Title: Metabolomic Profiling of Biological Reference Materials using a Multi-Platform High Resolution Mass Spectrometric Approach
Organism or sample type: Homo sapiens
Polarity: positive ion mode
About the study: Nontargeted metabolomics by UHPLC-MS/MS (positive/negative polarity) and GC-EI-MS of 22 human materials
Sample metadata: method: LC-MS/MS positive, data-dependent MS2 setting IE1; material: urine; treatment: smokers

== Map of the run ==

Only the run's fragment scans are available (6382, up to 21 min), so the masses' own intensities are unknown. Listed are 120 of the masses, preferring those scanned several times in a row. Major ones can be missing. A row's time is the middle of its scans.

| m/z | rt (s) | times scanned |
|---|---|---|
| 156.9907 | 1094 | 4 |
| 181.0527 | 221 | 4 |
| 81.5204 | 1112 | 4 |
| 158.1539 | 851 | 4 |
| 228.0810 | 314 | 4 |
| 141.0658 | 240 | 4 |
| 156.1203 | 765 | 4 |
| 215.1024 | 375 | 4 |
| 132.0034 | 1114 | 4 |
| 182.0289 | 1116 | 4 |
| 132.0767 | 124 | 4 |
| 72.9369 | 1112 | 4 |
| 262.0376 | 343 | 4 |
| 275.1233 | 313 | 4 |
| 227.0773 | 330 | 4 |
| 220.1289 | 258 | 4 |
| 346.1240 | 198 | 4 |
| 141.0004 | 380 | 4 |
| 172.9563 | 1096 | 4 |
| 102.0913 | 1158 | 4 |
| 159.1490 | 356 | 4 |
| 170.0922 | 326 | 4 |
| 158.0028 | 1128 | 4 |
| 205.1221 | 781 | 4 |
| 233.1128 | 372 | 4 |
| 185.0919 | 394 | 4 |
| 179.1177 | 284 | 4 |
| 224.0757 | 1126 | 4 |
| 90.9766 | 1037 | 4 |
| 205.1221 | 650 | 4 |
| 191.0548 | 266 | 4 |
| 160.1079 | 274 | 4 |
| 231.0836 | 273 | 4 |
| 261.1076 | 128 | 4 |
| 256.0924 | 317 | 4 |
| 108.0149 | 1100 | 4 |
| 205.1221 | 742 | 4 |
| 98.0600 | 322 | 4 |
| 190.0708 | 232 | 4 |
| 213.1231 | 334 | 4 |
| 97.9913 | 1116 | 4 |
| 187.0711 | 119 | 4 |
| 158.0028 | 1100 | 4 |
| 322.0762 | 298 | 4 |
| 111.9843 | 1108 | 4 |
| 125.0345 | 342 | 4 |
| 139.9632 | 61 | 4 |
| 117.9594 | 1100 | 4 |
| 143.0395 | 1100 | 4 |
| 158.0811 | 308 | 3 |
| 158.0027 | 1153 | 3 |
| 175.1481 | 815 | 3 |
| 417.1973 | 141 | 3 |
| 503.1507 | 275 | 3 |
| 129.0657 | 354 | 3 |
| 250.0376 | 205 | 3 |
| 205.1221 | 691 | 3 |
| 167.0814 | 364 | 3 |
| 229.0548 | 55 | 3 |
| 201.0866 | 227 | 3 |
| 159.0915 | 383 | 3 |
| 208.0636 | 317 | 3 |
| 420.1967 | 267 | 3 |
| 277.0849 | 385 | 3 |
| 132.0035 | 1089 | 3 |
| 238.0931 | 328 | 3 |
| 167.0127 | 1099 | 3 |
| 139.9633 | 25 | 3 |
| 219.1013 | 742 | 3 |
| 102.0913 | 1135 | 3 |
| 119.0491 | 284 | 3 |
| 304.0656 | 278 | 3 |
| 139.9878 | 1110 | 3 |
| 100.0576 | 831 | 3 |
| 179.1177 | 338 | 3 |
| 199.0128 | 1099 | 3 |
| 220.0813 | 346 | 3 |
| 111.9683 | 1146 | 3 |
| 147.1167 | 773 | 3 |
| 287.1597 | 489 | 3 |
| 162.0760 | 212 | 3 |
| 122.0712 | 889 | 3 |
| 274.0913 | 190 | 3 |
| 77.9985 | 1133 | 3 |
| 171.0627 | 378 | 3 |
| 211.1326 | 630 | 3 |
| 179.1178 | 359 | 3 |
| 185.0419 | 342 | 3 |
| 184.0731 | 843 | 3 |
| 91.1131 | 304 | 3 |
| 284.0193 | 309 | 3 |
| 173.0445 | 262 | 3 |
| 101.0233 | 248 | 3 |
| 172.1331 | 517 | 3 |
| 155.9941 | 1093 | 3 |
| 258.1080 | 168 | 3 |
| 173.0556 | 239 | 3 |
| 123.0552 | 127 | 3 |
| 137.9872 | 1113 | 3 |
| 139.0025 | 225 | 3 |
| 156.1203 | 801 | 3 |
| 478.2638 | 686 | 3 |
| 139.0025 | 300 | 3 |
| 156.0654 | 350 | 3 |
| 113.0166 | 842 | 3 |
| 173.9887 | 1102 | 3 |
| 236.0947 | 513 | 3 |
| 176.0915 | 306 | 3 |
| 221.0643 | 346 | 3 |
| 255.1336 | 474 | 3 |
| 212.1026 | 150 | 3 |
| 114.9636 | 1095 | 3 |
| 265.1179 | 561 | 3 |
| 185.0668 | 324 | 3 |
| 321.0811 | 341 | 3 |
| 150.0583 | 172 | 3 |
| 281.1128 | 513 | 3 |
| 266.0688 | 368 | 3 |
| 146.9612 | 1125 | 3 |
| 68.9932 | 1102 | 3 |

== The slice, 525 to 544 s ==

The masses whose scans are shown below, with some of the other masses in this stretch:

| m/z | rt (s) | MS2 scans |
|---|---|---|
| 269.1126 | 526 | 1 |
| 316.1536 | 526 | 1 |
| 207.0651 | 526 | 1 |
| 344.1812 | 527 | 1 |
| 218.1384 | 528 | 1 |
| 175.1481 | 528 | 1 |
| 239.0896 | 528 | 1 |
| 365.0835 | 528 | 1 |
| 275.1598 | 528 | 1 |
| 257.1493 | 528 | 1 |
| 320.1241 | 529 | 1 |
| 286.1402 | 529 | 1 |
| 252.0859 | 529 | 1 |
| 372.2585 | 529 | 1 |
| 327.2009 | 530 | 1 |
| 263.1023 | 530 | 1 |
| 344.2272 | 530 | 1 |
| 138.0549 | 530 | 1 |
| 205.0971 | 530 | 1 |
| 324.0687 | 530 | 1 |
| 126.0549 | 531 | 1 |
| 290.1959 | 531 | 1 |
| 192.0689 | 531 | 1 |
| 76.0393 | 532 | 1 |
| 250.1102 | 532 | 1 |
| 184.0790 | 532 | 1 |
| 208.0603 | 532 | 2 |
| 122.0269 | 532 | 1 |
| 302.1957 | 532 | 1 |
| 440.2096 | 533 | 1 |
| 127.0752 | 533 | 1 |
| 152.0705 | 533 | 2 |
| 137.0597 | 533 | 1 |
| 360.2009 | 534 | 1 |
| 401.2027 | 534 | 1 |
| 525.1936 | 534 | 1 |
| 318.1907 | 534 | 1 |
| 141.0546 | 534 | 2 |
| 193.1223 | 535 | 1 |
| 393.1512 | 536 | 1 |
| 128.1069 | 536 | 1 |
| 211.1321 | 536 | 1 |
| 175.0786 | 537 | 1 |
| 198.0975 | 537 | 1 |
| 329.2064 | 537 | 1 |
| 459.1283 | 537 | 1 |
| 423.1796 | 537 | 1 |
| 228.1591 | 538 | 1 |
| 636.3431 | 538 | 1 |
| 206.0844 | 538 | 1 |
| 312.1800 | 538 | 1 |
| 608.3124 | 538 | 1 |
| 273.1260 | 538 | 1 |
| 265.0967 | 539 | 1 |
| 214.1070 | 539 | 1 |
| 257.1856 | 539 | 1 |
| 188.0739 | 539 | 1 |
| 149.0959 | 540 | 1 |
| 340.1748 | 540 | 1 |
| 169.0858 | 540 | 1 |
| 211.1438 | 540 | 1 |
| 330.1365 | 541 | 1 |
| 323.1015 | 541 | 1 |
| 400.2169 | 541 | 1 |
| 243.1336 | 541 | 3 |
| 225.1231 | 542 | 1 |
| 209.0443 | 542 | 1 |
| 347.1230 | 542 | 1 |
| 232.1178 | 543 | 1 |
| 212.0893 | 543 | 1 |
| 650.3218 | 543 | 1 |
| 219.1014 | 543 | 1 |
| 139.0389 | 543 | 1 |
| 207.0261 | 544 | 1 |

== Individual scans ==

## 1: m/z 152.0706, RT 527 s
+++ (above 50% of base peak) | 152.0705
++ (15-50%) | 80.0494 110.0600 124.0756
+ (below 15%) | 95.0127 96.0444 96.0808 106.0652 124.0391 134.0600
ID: Composition C8H10NO2+; not identified further. (p = 1.00).
Annotated peaks: m/z 152.0705 C8H10NO2+ precursor; m/z 134.0600 C8H8NO+ loss of H2O; m/z 124.0756 C7H10NO+ loss of CO; m/z 124.0391 C6H6NO2+ loss of C2H4; m/z 110.0600 C6H8NO+ loss of C2H2O; m/z 106.0652 C7H8N+ loss of CH2O2; m/z 96.0808 C6H10N+ loss of C2O2; m/z 96.0444 C5H6NO+ loss of C3H4O; m/z 95.0127 C5H3O2+ loss of C3H7N; m/z 80.0494 C5H6N+ loss of C3H4O2

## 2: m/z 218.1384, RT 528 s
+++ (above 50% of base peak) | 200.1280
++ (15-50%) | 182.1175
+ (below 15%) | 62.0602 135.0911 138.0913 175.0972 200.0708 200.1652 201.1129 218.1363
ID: Composition C10H20NO4+; not identified further. (p = 1.00).
Annotated peaks: m/z 218.1363 C10H20NO4+ precursor; m/z 200.1280 C10H18NO3+ loss of H2O; m/z 182.1175 C10H16NO2+ loss of 2 H2O; m/z 138.0913 C8H12NO+; m/z 62.0602 C2H8NO+

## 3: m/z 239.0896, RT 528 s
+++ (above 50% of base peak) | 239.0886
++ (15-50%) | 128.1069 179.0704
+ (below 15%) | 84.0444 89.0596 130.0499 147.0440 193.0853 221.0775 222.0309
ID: Losses from the precursor: CH2O2 to 193.0853. Small ions: 130.0499 C5H8NO3+, 89.0596 C4H9O2+, 84.0444 C4H6NO+.

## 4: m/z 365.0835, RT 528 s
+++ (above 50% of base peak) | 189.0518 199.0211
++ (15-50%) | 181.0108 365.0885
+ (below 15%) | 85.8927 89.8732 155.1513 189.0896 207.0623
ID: Composition C15H18NaO9+; not identified further. (p = 0.97). Likely class: Organooxygen compounds.
Annotated peaks: m/z 365.0885 C15H18NaO9+ precursor; m/z 207.0623 C9H12NaO4+; m/z 199.0211 C6H8NaO6+; m/z 189.0518 C9H10NaO3+; m/z 181.0108 C6H6NaO5+
Chance of each structure for C15H18O9 [M+Na]+: O=CCCc1cccc(O)c1OC1OC(C(=O)O)C(O)C(O)C1O 5%; O=C(CCc1cccc(O)c1)OC1OC(C(=O)O)C(O)C(O)C1O 4%; COC(=O)Cc1ccc(OC2OC(C(=O)O)C(O)C(O)C2O)cc1 (in silico) 3%; something else 88%

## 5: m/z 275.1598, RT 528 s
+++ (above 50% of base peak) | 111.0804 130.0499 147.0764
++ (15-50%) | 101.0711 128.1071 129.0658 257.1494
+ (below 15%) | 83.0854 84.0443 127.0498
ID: C12H23N2O5+; most likely C12H22N2O5 as [M+H]+. No structure assigned. (p = 0.98). Likely class: Carboxylic acids and derivatives.
Annotated peaks: m/z 257.1494 C12H21N2O4+ loss of H2O; m/z 147.0764 C5H11N2O3+; m/z 130.0499 C5H8NO3+; m/z 129.0658 C5H9N2O2+; m/z 128.1071 C7H14NO+; m/z 127.0498 C5H7N2O2+; m/z 111.0804 C7H11O+; m/z 101.0711 C4H9N2O+; m/z 84.0443 C4H6NO+; m/z 83.0854 C6H11+

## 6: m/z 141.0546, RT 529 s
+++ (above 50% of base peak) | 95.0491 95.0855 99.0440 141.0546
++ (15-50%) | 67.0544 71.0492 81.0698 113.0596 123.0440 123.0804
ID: Composition C7H9O3+; not identified further. (p = 0.99).
Annotated peaks: m/z 141.0546 C7H9O3+ precursor; m/z 123.0440 C7H7O2+ loss of H2O; m/z 113.0596 C6H9O2+ loss of CO; m/z 99.0440 C5H7O2+ loss of C2H2O; m/z 95.0491 C6H7O+ loss of CH2O2; m/z 71.0492 C4H7O+ loss of C3H2O2; m/z 67.0544 C5H7+ loss of C2H2O3

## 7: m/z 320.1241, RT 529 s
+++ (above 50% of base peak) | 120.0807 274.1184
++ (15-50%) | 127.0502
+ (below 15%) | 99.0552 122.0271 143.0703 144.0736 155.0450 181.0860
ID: C15H18N3O5+; most likely C15H17N3O5 as [M+H]+. No structure assigned. (p = 0.99). Likely class: Carboxylic acids and derivatives.
Annotated peaks: m/z 274.1184 C14H16N3O3+ loss of CH2O2; m/z 155.0450 C6H7N2O3+; m/z 143.0703 C7H11O3+; m/z 127.0502 C5H7N2O2+; m/z 120.0807 C8H10N+; m/z 99.0552 C4H7N2O+
Chance of each structure for C15H17N3O5 [M+H]+: CN1CC(=O)N(CC(=O)NC(Cc2ccccc2)C(=O)O)C1=O 45%; something else 55%

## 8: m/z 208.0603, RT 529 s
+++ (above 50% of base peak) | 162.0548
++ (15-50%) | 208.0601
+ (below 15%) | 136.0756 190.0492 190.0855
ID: C10H10NO4+; most likely C10H9NO4 as [M+H]+. No structure assigned. (p = 0.89).
Annotated peaks: m/z 208.0601 C10H10NO4+ precursor; m/z 190.0492 C10H8NO3+ loss of H2O; m/z 162.0548 C9H8NO2+ loss of CH2O2; m/z 136.0756 C8H10NO+ loss of C2O3

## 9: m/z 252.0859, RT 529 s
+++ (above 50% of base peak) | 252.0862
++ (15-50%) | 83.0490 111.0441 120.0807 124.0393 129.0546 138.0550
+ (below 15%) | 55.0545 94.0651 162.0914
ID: Best ion formula, uncertain: C12H14NO5+. (p = 0.76).
Annotated peaks: m/z 252.0862 C12H14NO5+ precursor; m/z 162.0914 C10H12NO+ loss of C2H2O4; m/z 138.0550 C7H8NO2+; m/z 129.0546 C6H9O3+; m/z 124.0393 C6H6NO2+; m/z 120.0807 C8H10N+; m/z 111.0441 C6H7O2+; m/z 94.0651 C6H8N+; m/z 83.0490 C5H7O+; m/z 55.0545 C4H7+

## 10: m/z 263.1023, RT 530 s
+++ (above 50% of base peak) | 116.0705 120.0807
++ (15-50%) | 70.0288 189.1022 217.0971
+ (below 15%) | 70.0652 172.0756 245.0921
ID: C13H15N2O4+; most likely C13H14N2O4 as [M+H]+. No structure assigned. (p = 0.86). Likely class: Carboxylic acids and derivatives.
Annotated peaks: m/z 245.0921 C13H13N2O3+ loss of H2O; m/z 217.0971 C12H13N2O2+ loss of CH2O2; m/z 189.1022 C11H13N2O+ loss of C2H2O3; m/z 172.0756 C11H10NO+ loss of C2H5NO3; m/z 120.0807 C8H10N+; m/z 116.0705 C5H10NO2+; m/z 70.0652 C4H8N+; m/z 70.0288 C3H4NO+
Chance of each structure: O=C(O)CC1NC(=O)C(Cc2ccccc2)NC1=O as [M+H]+ 33%; 5-benzyl-1-methyl-3,6-dioxopiperazine-2-carboxylic acid, CN1C(=O)C(Cc2ccccc2)NC(=O)C1C(=O)O as [M+H]+ 6%; Asp-Phe, NC(CC(=O)O)C(=O)NC(Cc1ccccc1)C(=O)O as [M+H-H2O]+ 6%; 6-amino-3-benzyl-1,4-oxazocane-2,5,8-trione, NC1CC(=O)OC(=O)C(Cc2ccccc2)NC1=O as [M+H]+ 5%; something else 50%

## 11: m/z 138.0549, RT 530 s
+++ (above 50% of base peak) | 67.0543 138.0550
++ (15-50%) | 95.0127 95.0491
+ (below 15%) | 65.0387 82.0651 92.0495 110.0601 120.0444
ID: Composition C7H8NO2+; not identified further. (p = 1.00).
Annotated peaks: m/z 138.0550 C7H8NO2+ precursor; m/z 120.0444 C7H6NO+ loss of H2O; m/z 110.0601 C6H8NO+ loss of CO; m/z 95.0491 C6H7O+ loss of HNCO; m/z 95.0127 C5H3O2+ loss of C2H5N; m/z 92.0495 C6H6N+ loss of CH2O2; m/z 67.0543 C5H7+ loss of C2HNO2; m/z 65.0387 C5H5+ loss of C2H3NO2

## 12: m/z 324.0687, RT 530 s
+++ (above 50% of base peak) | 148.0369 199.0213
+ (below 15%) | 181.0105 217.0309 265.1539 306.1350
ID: C12H15NNaO8+; most likely C12H15NO8 as [M+Na]+. No structure assigned. (p = 0.83).
Annotated peaks: m/z 199.0213 C6H8NaO6+; m/z 181.0105 C6H6NaO5+; m/z 148.0369 C6H7NNaO2+

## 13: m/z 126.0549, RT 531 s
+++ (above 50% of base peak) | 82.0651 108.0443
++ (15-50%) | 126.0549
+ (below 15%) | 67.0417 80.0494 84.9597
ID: C6H8NO2+; most likely C6H7NO2 as [M+H]+. No structure assigned. (p = 0.99).
Annotated peaks: m/z 126.0549 C6H8NO2+ precursor; m/z 108.0443 C6H6NO+ loss of H2O; m/z 82.0651 C5H8N+ loss of CO2; m/z 80.0494 C5H6N+ loss of CH2O2
Chance of each structure for C6H7NO2 [M+H]+: 1,4-dihydropyridine-3-carboxylic acid, O=C(O)C1=CNC=CC1 8%; 3-methyl-1H-pyrrole-2-carboxylic Acid, Cc1cc[nH]c1C(=O)O 5%; something else 87%

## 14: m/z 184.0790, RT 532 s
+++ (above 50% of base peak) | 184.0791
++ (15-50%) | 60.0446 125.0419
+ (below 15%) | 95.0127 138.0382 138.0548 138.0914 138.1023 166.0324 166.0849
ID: C9H14NOS+; most likely C9H13NOS as [M+H]+. No structure assigned. (p = 0.82).
Annotated peaks: m/z 184.0791 C9H14NOS+ precursor; m/z 138.0914 C8H12NO+ loss of CH2S; m/z 125.0419 C7H9S+ loss of C2H5NO; m/z 60.0446 C2H6NO+
Chance of each structure for C9H13NOS [M+H]+: N-(2-thiophen-2-ylpropan-2-yl)acetamide, CC(=O)NC(C)(C)c1cccs1 10%; something else 90%

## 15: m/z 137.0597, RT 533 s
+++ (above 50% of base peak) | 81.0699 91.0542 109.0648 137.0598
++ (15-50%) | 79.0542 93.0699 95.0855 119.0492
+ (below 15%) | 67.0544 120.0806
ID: Formula only (level 4): ion C8H9O2+; adduct uncertain.
Annotated peaks: m/z 137.0598 C8H9O2+ precursor; m/z 119.0492 C8H7O+ loss of H2O; m/z 109.0648 C7H9O+ loss of CO; m/z 93.0699 C7H9+ loss of CO2; m/z 91.0542 C7H7+ loss of CH2O2; m/z 81.0699 C6H9+ loss of C2O2; m/z 79.0542 C6H7+ loss of C2H2O2; m/z 67.0544 C5H7+ loss of C3H2O2

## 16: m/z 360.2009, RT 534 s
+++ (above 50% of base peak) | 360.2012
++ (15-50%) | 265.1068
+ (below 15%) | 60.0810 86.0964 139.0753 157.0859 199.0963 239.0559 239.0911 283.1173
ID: C17H30NO7+; most likely C17H29NO7 as [M+H]+. No structure assigned. (p = 0.90). Likely class: Fatty Acyls.
Annotated peaks: m/z 360.2012 C17H30NO7+ precursor; m/z 283.1173 C14H19O6+; m/z 265.1068 C14H17O5+; m/z 199.0963 C10H15O4+; m/z 157.0859 C8H13O3+; m/z 139.0753 C8H11O2+; m/z 86.0964 C5H12N+; m/z 60.0810 C3H10N+

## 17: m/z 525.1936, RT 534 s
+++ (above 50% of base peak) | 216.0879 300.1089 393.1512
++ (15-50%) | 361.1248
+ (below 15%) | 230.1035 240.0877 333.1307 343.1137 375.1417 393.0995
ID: [M+H]+ of C21H28N6O10; best candidate, uncertain: COC(=O)NC(C(=O)OC)C(O)Cc1c(C)nc2n(C)c3c(ncn3C3OC(CO)C(O)C3O)c(=O)n12. (p = 0.58).
Annotated peaks: m/z 393.1512 C16H21N6O6+; m/z 393.0995 C11H17N6O10+; m/z 375.1417 C16H19N6O5+; m/z 333.1307 C14H17N6O4+; m/z 300.1089 C14H14N5O3+; m/z 240.0877 C12H10N5O+; m/z 230.1035 C11H12N5O+; m/z 216.0879 C10H10N5O+
Chance of each structure for C21H28N6O10 [M+H]+: COC(=O)NC(C(=O)OC)C(O)Cc1c(C)nc2n(C)c3c(ncn3C3OC(CO)C(O)C3O)c(=O)n12 58%; something else 42%

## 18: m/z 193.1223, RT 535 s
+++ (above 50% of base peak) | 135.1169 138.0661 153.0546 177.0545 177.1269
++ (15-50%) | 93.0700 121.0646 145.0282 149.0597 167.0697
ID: Best ion formula, uncertain: C12H17O2+.

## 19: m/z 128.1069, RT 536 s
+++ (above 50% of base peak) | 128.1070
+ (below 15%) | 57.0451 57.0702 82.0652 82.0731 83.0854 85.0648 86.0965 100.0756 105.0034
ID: C7H14NO+; most likely C7H13NO as [M+H]+. No structure assigned. (p = 0.82).
Annotated peaks: m/z 128.1070 C7H14NO+ precursor; m/z 100.0756 C5H10NO+ loss of C2H4; m/z 86.0965 C5H12N+ loss of C2H2O; m/z 85.0648 C5H9O+ loss of C2H5N; m/z 83.0854 C6H11+ loss of CH3NO; m/z 82.0652 C5H8N+ loss of C2H6O; m/z 57.0702 C4H9+ loss of C3H5NO

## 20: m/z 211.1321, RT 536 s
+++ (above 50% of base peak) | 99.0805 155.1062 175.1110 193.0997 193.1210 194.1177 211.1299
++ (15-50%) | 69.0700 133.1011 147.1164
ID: Best ion formula, uncertain: C12H19O3+. (p = 0.86).
Annotated peaks: m/z 175.1110 C12H15O+ loss of 2 H2O; m/z 155.1062 C9H15O2+ loss of C3H4O; m/z 147.1164 C11H15+ loss of CH2O2 + H2O; m/z 133.1011 C10H13+ loss of C2H6O3; m/z 99.0805 C6H11O+; m/z 69.0700 C5H9+

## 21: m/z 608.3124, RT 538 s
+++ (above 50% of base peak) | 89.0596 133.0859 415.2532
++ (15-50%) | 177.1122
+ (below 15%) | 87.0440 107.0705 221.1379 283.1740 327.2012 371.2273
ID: C24H50NO16+; most likely C24H46O16 as [M+NH4]+. No structure assigned. (p = 0.92). Likely class: Organooxygen compounds.
Annotated peaks: m/z 415.2532 C18H39O10+; m/z 371.2273 C16H35O9+; m/z 327.2012 C14H31O8+; m/z 283.1740 C12H27O7+; m/z 221.1379 C10H21O5+; m/z 177.1122 C8H17O4+; m/z 133.0859 C6H13O3+; m/z 89.0596 C4H9O2+; m/z 87.0440 C4H7O2+
Chance of each structure for C24H46O16 [M+NH4]+: O=C(O)C1OC(OCCOCCOCCOCCOCCOCCOCCOCCOCCO)C(O)C(O)C1O (in silico) 18%; something else 82%

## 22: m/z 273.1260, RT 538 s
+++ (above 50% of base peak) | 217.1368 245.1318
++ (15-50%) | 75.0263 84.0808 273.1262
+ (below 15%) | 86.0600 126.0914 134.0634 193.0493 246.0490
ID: Losses from the precursor: CO to 245.1318. Ranked ion formulas (unconfirmed): C12H21N2O3S+ 0.86. Top candidate: [M+H]+ of C12H20N2O3S. Assuming C12H21N2O3S+: assigned product ions: 245.1318 C11H21N2O2S+, 217.1368 C10H21N2OS+, 134.0634 C5H12NOS+, 126.0914 C7H12NO+, 86.0600 C4H8NO+, 84.0808 C5H10N+, 75.0263 C3H7S+.

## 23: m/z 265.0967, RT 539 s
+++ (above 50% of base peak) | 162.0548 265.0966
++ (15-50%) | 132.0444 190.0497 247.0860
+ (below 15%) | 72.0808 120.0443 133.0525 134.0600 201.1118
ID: C16H13N2O2+; most likely C16H12N2O2 as [M+H]+. No structure assigned. (p = 0.95).
Annotated peaks: m/z 265.0966 C16H13N2O2+ precursor; m/z 247.0860 C16H11N2O+ loss of H2O; m/z 162.0548 C9H8NO2+; m/z 134.0600 C8H8NO+; m/z 132.0444 C8H6NO+; m/z 120.0443 C7H6NO+
Chance of each structure for C16H12N2O2 [M+H]+: 2-(3-oxo-1,2-dihydroindol-2-yl)-1,2-dihydroindol-3-one, O=C1c2ccccc2NC1C1Nc2ccccc2C1=O 11%; 1-(3-oxo-1,2-dihydroindol-2-yl)-2H-indol-3-one, O=C1CN(C2Nc3ccccc3C2=O)c2ccccc21 3%; something else 86%

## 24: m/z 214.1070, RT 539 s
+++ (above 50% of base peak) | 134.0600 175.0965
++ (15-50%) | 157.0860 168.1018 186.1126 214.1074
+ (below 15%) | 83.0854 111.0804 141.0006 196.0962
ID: Composition C10H16NO4+; not identified further. (p = 1.00).
Annotated peaks: m/z 214.1074 C10H16NO4+ precursor; m/z 196.0962 C10H14NO3+ loss of H2O; m/z 186.1126 C9H16NO3+ loss of CO; m/z 175.0965 C8H15O4+ loss of C2HN; m/z 168.1018 C9H14NO2+ loss of CH2O2; m/z 157.0860 C8H13O3+ loss of C2H3NO; m/z 134.0600 C8H8NO+; m/z 111.0804 C7H11O+; m/z 83.0854 C6H11+

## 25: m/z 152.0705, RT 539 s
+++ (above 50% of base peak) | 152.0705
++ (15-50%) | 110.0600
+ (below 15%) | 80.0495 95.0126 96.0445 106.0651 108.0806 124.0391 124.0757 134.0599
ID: Composition C8H10NO2+; not identified further. (p = 1.00).
Annotated peaks: m/z 152.0705 C8H10NO2+ precursor; m/z 134.0599 C8H8NO+ loss of H2O; m/z 124.0757 C7H10NO+ loss of CO; m/z 110.0600 C6H8NO+ loss of C2H2O; m/z 108.0806 C7H10N+ loss of CO2; m/z 106.0651 C7H8N+ loss of CH2O2; m/z 95.0126 C5H3O2+ loss of C3H7N; m/z 80.0495 C5H6N+ loss of C3H4O2

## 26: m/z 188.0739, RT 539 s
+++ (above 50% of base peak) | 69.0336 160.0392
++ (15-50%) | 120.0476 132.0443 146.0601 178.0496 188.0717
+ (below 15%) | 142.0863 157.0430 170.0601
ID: Composition C8H14NO2S+; not identified further. This ion alone may not settle the call. (p = 0.97).
Annotated peaks: m/z 188.0717 C8H14NO2S+ precursor; m/z 142.0863 C7H12NO2+ loss of CH2S; m/z 120.0476 C4H10NOS+ loss of C4H4O; m/z 69.0336 C4H5O+

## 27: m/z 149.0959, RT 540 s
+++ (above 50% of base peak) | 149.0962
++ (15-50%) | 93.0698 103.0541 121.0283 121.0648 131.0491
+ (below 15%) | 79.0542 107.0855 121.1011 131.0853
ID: Composition C10H13O+; not identified further. (p = 1.00).
Annotated peaks: m/z 149.0962 C10H13O+ precursor; m/z 131.0853 C10H11+ loss of H2O; m/z 121.1011 C9H13+ loss of CO; m/z 121.0648 C8H9O+ loss of C2H4; m/z 107.0855 C8H11+ loss of C2H2O; m/z 103.0541 C8H7+ loss of C2H6O; m/z 93.0698 C7H9+ loss of C3H4O; m/z 79.0542 C6H7+ loss of C4H6O

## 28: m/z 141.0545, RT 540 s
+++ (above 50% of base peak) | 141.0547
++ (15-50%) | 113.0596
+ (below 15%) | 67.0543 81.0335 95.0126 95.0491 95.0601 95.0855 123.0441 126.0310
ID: C7H9O3+; most likely C7H8O3 as [M+H]+. No structure assigned. (p = 0.85).
Annotated peaks: m/z 141.0547 C7H9O3+ precursor; m/z 126.0310 C6H6O3+•; m/z 123.0441 C7H7O2+ loss of H2O; m/z 113.0596 C6H9O2+ loss of CO; m/z 95.0491 C6H7O+ loss of CH2O2; m/z 95.0126 C5H3O2+ loss of C2H6O; m/z 81.0335 C5H5O+ loss of C2H4O2; m/z 67.0543 C5H7+ loss of C2H2O3
Chance of each structure for C7H8O3 [M+H]+: 2,4,6-trihydroxytoluene, Cc1c(O)cc(O)cc1O 17%; 5-Methoxyresorcinol, COc1cc(O)cc(O)c1 10%; something else 73%

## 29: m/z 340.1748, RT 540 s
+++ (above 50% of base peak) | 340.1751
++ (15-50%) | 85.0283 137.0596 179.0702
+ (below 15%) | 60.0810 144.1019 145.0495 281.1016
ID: Composition C17H26NO6+; not identified further. (p = 0.99). Likely class: Fatty Acyls.
Annotated peaks: m/z 340.1751 C17H26NO6+ precursor; m/z 281.1016 C14H17O6+ loss of C3H9N; m/z 179.0702 C10H11O3+; m/z 145.0495 C6H9O4+; m/z 144.1019 C7H14NO2+; m/z 137.0596 C8H9O2+; m/z 85.0283 C4H5O2+; m/z 60.0810 C3H10N+

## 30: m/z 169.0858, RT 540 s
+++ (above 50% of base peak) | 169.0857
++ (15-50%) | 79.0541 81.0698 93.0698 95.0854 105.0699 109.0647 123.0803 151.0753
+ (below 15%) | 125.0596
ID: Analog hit: Terrein | CCCC1CC(=O)C(=O)C1=O | [M+H]+ | delta +14.0157 | +CH2. (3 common, 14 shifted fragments) So [M+H]+ of C9H12O3. Treat the relationship as a lead only.
Annotated peaks: m/z 169.0857 C9H13O3+ precursor; m/z 151.0753 C9H11O2+ loss of H2O; m/z 125.0596 C7H9O2+ loss of C2H4O; m/z 123.0803 C8H11O+ loss of CH2O2; m/z 109.0647 C7H9O+ loss of C2H4O2; m/z 105.0699 C8H9+ loss of CH2O2 + H2O; m/z 95.0854 C7H11+ loss of C2H2O3; m/z 93.0698 C7H9+ loss of C2H4O3; m/z 81.0698 C6H9+ loss of C3H4O3; m/z 79.0541 C6H7+ loss of C3H6O3

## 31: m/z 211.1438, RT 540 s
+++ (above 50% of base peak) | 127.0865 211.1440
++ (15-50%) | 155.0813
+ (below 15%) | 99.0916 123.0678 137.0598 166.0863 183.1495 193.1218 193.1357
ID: Composition C11H19N2O2+; not identified further. (p = 1.00). Likely class: Carboxylic acids and derivatives.
Annotated peaks: m/z 211.1440 C11H19N2O2+ precursor; m/z 183.1495 C10H19N2O+ loss of CO; m/z 166.0863 C9H12NO2+ loss of C2H7N; m/z 155.0813 C7H11N2O2+ loss of C4H8; m/z 137.0598 C8H9O2+ loss of C3H10N2; m/z 127.0865 C6H11N2O+ loss of C5H8O; m/z 99.0916 C5H11N2+

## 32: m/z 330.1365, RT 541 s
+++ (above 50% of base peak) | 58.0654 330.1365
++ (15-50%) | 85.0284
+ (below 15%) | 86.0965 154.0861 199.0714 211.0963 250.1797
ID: C15H24NO5S+ fits the precursor's mass; [M+H]+ of C15H23NO5S. Structure not assigned.
Annotated peaks: m/z 330.1365 C15H24NO5S+ precursor; m/z 250.1797 C15H24NO2+ loss of SO3; m/z 211.0963 C11H15O4+; m/z 154.0861 C8H12NO2+; m/z 86.0965 C5H12N+; m/z 85.0284 C4H5O2+; m/z 58.0654 C3H8N+

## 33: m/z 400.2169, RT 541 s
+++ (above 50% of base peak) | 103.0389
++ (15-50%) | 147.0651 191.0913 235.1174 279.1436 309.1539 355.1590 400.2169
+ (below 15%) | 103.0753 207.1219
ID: C16H34NO10+; most likely C16H30O10 as [M+NH4]+. No structure assigned. (p = 0.92).
Annotated peaks: m/z 400.2169 C16H34NO10+ precursor; m/z 355.1590 C14H27O10+ loss of C2H7N; m/z 309.1539 C13H25O8+ loss of C3H9NO2; m/z 279.1436 C12H23O7+; m/z 235.1174 C10H19O6+; m/z 207.1219 C9H19O5+; m/z 191.0913 C8H15O5+; m/z 147.0651 C6H11O4+; m/z 103.0753 C5H11O2+; m/z 103.0389 C4H7O3+
Chance of each structure for C16H30O10 [M+NH4]+: COC(=O)CCOCCOCCOCCOCCOCCOCC(=O)O 14%; CCOC(=O)COCCOCCOCCOCCOCCOCC(=O)O (in silico) 11%; something else 75%

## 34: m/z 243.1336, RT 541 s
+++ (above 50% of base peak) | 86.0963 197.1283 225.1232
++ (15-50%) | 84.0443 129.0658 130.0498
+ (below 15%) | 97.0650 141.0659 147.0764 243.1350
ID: C11H19N2O4+; most likely C11H18N2O4 as [M+H]+. No structure assigned. (p = 0.83).
Annotated peaks: m/z 243.1350 C11H19N2O4+ precursor; m/z 225.1232 C11H17N2O3+ loss of H2O; m/z 197.1283 C10H17N2O2+ loss of CH2O2; m/z 147.0764 C5H11N2O3+ loss of C6H8O; m/z 141.0659 C6H9N2O2+; m/z 130.0498 C5H8NO3+; m/z 129.0658 C5H9N2O2+; m/z 97.0650 C6H9O+; m/z 86.0963 C5H12N+; m/z 84.0443 C4H6NO+
Chance of each structure for C11H18N2O4 [M+H]+: 3-(5-butan-2-yl-3,6-dioxopiperazin-2-yl)propanoic acid, CCC(C)C1NC(=O)C(CCC(=O)O)NC1=O 6%; PyroglutamylIsoleucine, CCC(C)C(NC(=O)C1CCC(=O)N1)C(=O)O 6%; Pyroglutamylleucine, CC(C)CC(NC(=O)C1CCC(=O)N1)C(=O)O 5%; something else 83%

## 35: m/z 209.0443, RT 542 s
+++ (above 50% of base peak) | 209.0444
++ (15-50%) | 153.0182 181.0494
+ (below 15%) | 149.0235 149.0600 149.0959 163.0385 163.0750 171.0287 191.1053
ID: Composition C10H9O5+; not identified further. (p = 0.97).
Annotated peaks: m/z 209.0444 C10H9O5+ precursor; m/z 181.0494 C9H9O4+ loss of CO; m/z 171.0287 C7H7O5+ loss of C3H2; m/z 163.0385 C9H7O3+ loss of CH2O2; m/z 153.0182 C7H5O4+ loss of C3H4O; m/z 149.0235 C8H5O3+ loss of C2H4O2

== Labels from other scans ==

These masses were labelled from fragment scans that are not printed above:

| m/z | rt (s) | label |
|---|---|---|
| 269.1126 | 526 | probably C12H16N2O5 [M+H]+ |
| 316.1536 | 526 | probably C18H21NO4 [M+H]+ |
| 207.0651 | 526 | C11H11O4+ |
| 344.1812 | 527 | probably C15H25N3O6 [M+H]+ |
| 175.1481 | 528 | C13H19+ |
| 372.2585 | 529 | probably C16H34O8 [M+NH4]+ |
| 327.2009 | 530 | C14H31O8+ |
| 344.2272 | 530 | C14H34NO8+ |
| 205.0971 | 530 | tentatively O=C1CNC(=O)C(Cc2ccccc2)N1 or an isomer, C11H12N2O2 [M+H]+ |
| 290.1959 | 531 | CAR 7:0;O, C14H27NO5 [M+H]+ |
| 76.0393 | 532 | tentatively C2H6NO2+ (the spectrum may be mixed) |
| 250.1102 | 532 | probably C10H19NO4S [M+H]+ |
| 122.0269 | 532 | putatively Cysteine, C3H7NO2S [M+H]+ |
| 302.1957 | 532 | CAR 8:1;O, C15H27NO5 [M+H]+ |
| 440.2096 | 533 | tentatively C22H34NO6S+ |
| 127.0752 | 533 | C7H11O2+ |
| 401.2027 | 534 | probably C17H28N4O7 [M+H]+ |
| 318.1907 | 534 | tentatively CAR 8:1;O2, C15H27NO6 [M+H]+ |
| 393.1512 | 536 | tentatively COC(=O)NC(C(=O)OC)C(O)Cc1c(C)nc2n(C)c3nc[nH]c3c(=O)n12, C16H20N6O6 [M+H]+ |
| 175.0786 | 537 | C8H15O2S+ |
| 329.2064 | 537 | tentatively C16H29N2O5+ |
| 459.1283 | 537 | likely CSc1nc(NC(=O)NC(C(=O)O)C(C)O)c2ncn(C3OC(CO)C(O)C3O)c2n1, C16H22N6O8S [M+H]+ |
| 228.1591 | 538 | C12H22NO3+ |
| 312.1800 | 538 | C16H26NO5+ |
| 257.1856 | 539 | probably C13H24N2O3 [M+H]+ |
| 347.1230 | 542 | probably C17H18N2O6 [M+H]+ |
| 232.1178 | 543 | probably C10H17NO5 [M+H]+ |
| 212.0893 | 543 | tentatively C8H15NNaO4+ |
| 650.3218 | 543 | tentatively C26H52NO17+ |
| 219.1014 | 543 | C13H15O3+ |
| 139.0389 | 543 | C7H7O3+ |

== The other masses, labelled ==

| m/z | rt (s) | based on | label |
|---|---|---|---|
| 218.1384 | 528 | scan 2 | C10H20NO4+ |
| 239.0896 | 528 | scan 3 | unknown |
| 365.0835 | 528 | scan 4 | C15H18NaO9+ |
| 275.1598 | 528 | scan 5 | probably C12H22N2O5 [M+H]+ |
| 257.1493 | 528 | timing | probably [M+H-H2O]+ of the molecule that gives 275.1598 (C12H22N2O5) |
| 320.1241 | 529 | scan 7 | probably C15H17N3O5 [M+H]+ |
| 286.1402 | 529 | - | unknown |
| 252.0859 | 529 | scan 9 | tentatively C12H14NO5+ |
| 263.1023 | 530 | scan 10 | probably C13H14N2O4 [M+H]+ |
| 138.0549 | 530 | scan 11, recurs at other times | C7H8NO2+ (perhaps background, or a peak's tail) |
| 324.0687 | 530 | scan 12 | probably C12H15NO8 [M+Na]+ |
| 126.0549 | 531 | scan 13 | probably C6H7NO2 [M+H]+ |
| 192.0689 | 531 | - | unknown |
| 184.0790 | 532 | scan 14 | probably C9H13NOS [M+H]+ |
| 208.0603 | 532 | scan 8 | probably C10H9NO4 [M+H]+ |
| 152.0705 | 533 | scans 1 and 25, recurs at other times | C8H10NO2+ (perhaps background, or a peak's tail) |
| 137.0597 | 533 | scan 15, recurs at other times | C8H9O2+ (perhaps background, or a peak's tail) |
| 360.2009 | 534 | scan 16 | probably C17H29NO7 [M+H]+ |
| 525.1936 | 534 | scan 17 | tentatively COC(=O)NC(C(=O)OC)C(O)Cc1c(C)nc2n(C)c3c(ncn3C3OC(CO)C(O)C3O)c(=O)n12, C21H28N6O10 [M+H]+ |
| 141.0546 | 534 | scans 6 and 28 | probably C7H8O3 [M+H]+ |
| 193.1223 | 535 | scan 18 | tentatively C12H17O2+ |
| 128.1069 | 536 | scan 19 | probably C7H13NO [M+H]+ |
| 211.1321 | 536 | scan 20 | tentatively C12H19O3+ |
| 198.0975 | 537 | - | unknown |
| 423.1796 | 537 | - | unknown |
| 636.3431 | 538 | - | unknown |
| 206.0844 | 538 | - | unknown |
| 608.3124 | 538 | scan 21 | probably C24H46O16 [M+NH4]+ |
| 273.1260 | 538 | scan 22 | unknown |
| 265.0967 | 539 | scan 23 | probably C16H12N2O2 [M+H]+ |
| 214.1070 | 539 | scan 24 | C10H16NO4+ |
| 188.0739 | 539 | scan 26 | probably C8H14NO2S+ |
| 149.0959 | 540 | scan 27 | C10H13O+ |
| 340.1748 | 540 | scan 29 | C17H26NO6+ |
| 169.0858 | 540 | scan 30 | probably C9H12O3 [M+H]+ |
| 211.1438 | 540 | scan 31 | C11H19N2O2+ |
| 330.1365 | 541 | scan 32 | probably C15H23NO5S [M+H]+ |
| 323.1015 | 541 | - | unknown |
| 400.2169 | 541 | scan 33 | probably C16H30O10 [M+NH4]+ |
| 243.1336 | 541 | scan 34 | probably C11H18N2O4 [M+H]+ |
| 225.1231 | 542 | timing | probably [M+H-H2O]+ of the molecule that gives 243.1336 (C11H18N2O4) |
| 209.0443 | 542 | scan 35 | C10H9O5+ |
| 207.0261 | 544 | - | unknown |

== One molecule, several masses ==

- At 528 s, 2 masses probably come from one molecule, C12H22N2O5: 275.1598 [M+H]+ and 257.1493 [M+H-H2O]+.
- At 541 s, 2 masses probably come from one molecule, C11H18N2O4: 243.1336 [M+H]+ and 225.1231 [M+H-H2O]+.